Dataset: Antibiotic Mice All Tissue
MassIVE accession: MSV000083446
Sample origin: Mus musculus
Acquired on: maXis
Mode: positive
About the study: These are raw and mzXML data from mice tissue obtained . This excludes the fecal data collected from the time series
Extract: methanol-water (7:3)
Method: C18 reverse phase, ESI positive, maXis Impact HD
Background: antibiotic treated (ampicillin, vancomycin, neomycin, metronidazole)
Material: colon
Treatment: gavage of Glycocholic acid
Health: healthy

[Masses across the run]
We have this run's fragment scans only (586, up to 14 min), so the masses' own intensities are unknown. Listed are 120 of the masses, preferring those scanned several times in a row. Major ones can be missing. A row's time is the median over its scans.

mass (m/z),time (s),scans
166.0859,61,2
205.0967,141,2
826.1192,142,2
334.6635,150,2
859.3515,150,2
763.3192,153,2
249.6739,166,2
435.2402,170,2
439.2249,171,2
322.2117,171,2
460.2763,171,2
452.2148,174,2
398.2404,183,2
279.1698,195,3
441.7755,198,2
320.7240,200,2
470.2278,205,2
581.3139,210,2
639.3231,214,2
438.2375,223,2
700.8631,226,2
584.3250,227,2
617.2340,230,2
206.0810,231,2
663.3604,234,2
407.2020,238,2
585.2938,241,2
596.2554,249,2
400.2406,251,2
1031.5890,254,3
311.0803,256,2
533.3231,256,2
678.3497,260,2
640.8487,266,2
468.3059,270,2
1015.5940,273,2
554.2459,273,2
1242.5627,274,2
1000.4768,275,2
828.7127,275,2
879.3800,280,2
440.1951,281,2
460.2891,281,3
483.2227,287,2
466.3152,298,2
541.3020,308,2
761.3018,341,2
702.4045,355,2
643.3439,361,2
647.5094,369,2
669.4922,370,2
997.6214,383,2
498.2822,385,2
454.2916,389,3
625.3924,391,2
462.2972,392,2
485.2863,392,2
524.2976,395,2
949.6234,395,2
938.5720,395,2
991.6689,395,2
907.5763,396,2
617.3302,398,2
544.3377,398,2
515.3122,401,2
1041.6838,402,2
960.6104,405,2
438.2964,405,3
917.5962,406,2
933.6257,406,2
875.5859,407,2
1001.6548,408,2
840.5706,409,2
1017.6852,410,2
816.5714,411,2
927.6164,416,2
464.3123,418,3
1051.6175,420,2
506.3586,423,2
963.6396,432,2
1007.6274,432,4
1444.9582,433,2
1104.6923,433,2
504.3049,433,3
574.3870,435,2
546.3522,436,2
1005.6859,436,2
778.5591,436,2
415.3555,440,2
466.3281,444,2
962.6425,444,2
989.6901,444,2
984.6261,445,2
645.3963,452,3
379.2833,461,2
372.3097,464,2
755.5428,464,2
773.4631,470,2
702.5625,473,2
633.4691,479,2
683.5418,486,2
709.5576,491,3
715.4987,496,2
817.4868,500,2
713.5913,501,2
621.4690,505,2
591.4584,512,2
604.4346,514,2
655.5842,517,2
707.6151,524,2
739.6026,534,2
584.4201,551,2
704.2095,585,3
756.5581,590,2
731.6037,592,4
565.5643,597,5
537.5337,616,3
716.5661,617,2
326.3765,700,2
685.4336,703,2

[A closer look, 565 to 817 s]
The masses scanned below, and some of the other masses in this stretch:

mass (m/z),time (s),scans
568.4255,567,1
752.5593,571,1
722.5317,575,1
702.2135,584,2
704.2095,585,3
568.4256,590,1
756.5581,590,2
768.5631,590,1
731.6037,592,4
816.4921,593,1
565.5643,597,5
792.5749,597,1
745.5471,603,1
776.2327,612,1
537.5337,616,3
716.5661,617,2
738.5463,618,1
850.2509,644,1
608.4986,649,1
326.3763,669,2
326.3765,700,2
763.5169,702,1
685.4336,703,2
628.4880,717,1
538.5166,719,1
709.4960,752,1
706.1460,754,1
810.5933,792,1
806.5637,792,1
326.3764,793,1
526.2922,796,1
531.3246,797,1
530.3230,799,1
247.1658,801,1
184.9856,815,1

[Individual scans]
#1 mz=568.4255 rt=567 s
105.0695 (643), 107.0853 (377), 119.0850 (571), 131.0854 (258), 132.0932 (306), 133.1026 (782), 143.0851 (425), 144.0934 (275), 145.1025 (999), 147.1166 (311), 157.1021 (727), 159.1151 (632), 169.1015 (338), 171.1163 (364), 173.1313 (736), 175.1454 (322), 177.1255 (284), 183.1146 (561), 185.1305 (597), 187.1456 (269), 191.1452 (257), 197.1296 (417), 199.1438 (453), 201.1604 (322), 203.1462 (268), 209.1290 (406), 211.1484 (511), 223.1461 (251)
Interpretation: Small ions: 173.1313 C13H17+, 171.1163 C13H15+, 169.1015 C13H13+, 147.1166 C11H15+, 143.0851 C11H11+, 131.0854 C10H11+, 119.0850 C9H11+, 107.0853 C8H11+, 105.0695 C8H9+.

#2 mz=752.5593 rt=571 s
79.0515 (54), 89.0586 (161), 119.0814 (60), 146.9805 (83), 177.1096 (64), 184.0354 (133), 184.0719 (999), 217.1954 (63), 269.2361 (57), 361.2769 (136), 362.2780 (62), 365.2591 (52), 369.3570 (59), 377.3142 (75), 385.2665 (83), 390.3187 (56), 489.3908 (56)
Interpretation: Tentative composition C43H79NO7P+.
Peaks:
184.0354 C4H11NO5P+
184.0719 C5H15NO4P+
217.1954 C16H25+
361.2769 C26H35N+•
489.3908 C31H53O4+

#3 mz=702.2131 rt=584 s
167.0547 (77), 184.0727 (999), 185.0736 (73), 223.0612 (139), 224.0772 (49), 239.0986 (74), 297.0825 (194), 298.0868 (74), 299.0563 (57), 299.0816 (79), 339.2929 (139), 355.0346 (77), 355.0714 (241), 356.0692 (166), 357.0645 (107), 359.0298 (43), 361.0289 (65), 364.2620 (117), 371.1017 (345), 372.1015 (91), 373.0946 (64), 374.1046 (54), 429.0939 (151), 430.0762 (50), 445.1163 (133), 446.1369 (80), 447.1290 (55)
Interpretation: Reads as siloxane background ion. This scan alone may not settle the call. Estimated probability 0.93.

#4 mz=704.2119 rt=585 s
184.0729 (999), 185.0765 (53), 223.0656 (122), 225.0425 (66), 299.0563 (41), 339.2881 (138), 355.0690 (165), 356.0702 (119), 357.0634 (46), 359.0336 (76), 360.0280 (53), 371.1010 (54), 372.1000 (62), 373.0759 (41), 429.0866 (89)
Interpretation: Reads as siloxane background ion. Estimated probability 0.95.

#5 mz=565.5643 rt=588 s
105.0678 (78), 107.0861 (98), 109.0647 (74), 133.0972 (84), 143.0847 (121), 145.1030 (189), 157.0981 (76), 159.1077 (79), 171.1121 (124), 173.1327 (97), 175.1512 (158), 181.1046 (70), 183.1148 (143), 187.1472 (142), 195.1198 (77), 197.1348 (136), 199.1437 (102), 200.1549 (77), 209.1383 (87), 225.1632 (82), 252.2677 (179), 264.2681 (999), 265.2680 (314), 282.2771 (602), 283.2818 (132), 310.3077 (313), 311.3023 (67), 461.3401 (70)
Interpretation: Tentatively N-[2-(hexadecanoylamino)ethyl]octadecanamide, CCCCCCCCCCCCCCCCCC(=O)NCCNC(=O)CCCCCCCCCCCCCCC or a related isomer (C36H72N2O2, [M+H]+). This scan alone may not settle the call. Estimated probability 0.60.
Peaks:
107.0861 C8H11+
109.0647 C7H9O+
133.0972 C5H13N2O2+
143.0847 C11H11+
171.1121 C8H15N2O2+
173.1327 C13H17+
187.1472 C14H19+
199.1437 C10H19N2O2+
252.2677 C17H34N+
264.2681 C18H34N+
282.2771 C18H36NO+

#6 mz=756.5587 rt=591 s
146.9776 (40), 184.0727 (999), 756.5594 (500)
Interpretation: A weak lead: SM 36:5;O3, C41H75N2O7P, [M+NH4]+. This scan alone may not settle the call. Estimated probability 0.55.
Peaks:
184.0727 C5H15NO4P+
756.5594 C41H79N3O7P+ precursor

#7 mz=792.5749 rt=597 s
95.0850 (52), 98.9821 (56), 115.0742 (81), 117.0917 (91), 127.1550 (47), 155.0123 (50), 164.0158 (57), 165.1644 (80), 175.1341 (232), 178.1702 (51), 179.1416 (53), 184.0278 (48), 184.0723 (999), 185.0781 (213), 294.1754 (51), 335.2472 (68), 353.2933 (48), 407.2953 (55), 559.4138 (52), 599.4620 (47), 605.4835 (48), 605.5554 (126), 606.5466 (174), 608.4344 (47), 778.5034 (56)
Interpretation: Ion C42H83NO10P+, likely [M+H]+ of C42H82NO10P; structure open. Estimated probability 0.84. Class: Glycerophospholipids.
Peaks:
95.0850 C7H11+
115.0742 C6H11O2+
175.1341 C12H17N+•
179.1416 C12H19O+
184.0723 C5H15NO4P+
407.2953 C28H39O2+
599.4620 C31H68O8P+ (loss of C11H15NO2)
606.5466 C38H72NO4+ (loss of C4H11O6P)

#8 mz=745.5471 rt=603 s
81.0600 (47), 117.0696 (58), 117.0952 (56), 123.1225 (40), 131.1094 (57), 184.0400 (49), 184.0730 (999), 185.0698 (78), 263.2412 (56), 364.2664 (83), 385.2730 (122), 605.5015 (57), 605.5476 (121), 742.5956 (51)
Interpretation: Likely the lipid PC 32:3 (C40H74NO8P, [M+NH4]+). Estimated probability 0.80.
Peaks:
117.0696 C9H9+
184.0730 C5H15NO4P+
185.0698 C11H9N2O+
385.2730 C25H37O3+
605.5476 C39H73O4+ (loss of CH5N2O4P)

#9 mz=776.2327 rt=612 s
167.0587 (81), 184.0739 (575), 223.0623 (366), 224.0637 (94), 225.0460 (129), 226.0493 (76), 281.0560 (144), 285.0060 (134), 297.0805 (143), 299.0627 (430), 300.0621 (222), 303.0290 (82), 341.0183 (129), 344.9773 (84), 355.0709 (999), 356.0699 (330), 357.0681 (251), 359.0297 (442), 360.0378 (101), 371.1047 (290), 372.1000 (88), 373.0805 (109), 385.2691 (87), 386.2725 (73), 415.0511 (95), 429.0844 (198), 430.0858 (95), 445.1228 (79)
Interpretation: Reads as siloxane background ion. Estimated probability 0.95.

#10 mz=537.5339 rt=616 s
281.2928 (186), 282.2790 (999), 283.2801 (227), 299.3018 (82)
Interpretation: Ion C34H69N2O2+, likely [M+H]+ of C34H68N2O2; structure open. This scan alone may not settle the call. Estimated probability 0.93.
Peaks:
281.2928 C18H37N2+
282.2790 C18H36NO+
Possible structures for C34H68N2O2 [M+H]+ (probability):
N-[2-(hexadecanoylamino)ethyl]hexadecanamide, CCCCCCCCCCCCCCCC(=O)NCCNC(=O)CCCCCCCCCCCCCCC, p=0.45
none of these, p=0.55

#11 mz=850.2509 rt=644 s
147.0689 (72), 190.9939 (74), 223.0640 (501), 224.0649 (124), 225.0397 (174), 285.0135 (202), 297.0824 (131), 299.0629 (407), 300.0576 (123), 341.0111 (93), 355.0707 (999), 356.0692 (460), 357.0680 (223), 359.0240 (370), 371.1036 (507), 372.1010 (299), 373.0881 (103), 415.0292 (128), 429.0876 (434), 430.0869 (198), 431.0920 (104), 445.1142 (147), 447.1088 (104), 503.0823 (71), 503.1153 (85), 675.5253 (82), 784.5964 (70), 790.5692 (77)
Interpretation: Reads as siloxane background ion. Estimated probability 0.95.

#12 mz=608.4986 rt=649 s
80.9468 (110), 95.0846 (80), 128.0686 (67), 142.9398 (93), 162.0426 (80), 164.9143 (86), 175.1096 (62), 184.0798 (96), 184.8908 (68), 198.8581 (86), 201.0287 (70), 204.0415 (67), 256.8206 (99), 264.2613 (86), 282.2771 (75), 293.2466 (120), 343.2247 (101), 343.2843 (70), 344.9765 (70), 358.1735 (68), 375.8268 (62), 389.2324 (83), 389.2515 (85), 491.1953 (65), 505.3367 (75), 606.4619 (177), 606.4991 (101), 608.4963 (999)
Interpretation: Ion formula C38H67NNaO3+; adduct and structure open. This ion alone may not settle the call.

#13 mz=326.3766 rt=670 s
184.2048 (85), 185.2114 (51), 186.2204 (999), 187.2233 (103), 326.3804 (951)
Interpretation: Candidate ion formulas, none certain: C22H48N+, score 0.78. Under C22H48N+: fragments: 186.2204 C12H28N+, 184.2048 C12H26N+.

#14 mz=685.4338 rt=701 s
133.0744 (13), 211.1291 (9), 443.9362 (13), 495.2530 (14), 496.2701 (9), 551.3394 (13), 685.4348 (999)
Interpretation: Tentative composition C42H63NaO4P+. This ion alone may not settle the call.

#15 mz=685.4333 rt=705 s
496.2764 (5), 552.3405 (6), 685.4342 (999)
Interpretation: Tentative composition C42H63NaO4P+. This ion alone may not settle the call.

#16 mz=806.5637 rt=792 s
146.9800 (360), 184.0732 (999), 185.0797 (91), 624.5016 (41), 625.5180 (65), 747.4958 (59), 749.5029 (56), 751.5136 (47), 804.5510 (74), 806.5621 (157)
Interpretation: Ion C46H81NO8P+, likely [M+H]+ of C46H80NO8P; structure open. Estimated probability 0.89. Class: Glycerophospholipids.
Peaks:
184.0732 C5H15NO4P+
185.0797 C9H13O4+
625.5180 C41H69O4+ (loss of C5H12NO4P)
747.4958 C43H72O8P+ (loss of C3H9N)
806.5621 C46H81NO8P+ precursor

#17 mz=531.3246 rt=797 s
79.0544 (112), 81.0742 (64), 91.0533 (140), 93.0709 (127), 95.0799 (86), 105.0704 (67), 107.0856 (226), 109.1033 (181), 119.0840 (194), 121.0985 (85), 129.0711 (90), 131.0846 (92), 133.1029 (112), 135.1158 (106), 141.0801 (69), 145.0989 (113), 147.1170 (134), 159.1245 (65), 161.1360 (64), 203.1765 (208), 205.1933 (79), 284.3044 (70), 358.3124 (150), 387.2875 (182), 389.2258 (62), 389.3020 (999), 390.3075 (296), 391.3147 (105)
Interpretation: A weak lead: LPE 22:4, C27H48NO7P, [M+H]+. What was isolated is the M+1 isotope of that ion. Estimated probability 0.55.

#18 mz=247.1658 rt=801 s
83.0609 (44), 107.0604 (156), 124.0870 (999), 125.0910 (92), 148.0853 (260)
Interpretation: Tentative composition C12H19N6+. Estimated probability 0.74.
Peaks:
83.0609 C4H7N2+ (loss of C8H12N4)
107.0604 C6H7N2+ (loss of C6H12N4)
124.0870 C6H10N3+ (loss of C6H9N3)

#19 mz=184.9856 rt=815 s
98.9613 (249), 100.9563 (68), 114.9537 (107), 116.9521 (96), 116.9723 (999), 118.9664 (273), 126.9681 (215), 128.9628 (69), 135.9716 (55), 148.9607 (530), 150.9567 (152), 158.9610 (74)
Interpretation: Reads as inorganic or metal-containing ion. Estimated probability 0.80.

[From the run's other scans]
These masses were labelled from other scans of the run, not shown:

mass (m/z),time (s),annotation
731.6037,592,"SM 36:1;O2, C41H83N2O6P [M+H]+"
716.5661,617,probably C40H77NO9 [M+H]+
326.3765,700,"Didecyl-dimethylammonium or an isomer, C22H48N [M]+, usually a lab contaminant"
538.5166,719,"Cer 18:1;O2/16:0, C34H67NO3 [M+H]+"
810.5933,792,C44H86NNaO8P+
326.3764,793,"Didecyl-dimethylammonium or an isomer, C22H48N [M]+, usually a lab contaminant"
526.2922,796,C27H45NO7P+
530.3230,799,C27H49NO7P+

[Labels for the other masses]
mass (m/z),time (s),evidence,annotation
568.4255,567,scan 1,unknown
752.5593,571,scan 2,tentatively C43H79NO7P+
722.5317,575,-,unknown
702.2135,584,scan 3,probably a siloxane background ion
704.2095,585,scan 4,probably a siloxane background ion
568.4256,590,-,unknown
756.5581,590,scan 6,"tentatively SM 36:5;O3, C41H75N2O7P [M+NH4]+"
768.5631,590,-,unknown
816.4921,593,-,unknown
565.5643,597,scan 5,"tentatively N-[2-(hexadecanoylamino)ethyl]octadecanamide or an isomer, C36H72N2O2 [M+H]+, usually a lab contaminant"
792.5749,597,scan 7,probably C42H82NO10P [M+H]+
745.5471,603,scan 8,"likely PC 32:3, C40H74NO8P [M+NH4]+"
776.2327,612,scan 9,probably a siloxane background ion
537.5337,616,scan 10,probably C34H68N2O2 [M+H]+
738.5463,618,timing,probably [M+Na]+ of the molecule that gives 716.5661 (C40H77NO9)
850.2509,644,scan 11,probably a siloxane background ion
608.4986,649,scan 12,probably C38H67NNaO3+
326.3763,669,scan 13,unknown
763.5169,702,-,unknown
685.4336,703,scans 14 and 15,tentatively C42H63NaO4P+
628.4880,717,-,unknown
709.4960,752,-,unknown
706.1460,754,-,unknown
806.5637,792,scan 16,probably C46H80NO8P [M+H]+
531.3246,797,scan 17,perhaps an isotope peak of C27H49NO7P+
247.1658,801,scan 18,tentatively C12H19N6+
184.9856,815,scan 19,probably an inorganic or metal-containing ion

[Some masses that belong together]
- At 617 s, 2 masses probably come from one molecule, C40H77NO9: 716.5661 [M+H]+ and 738.5463 [M+Na]+.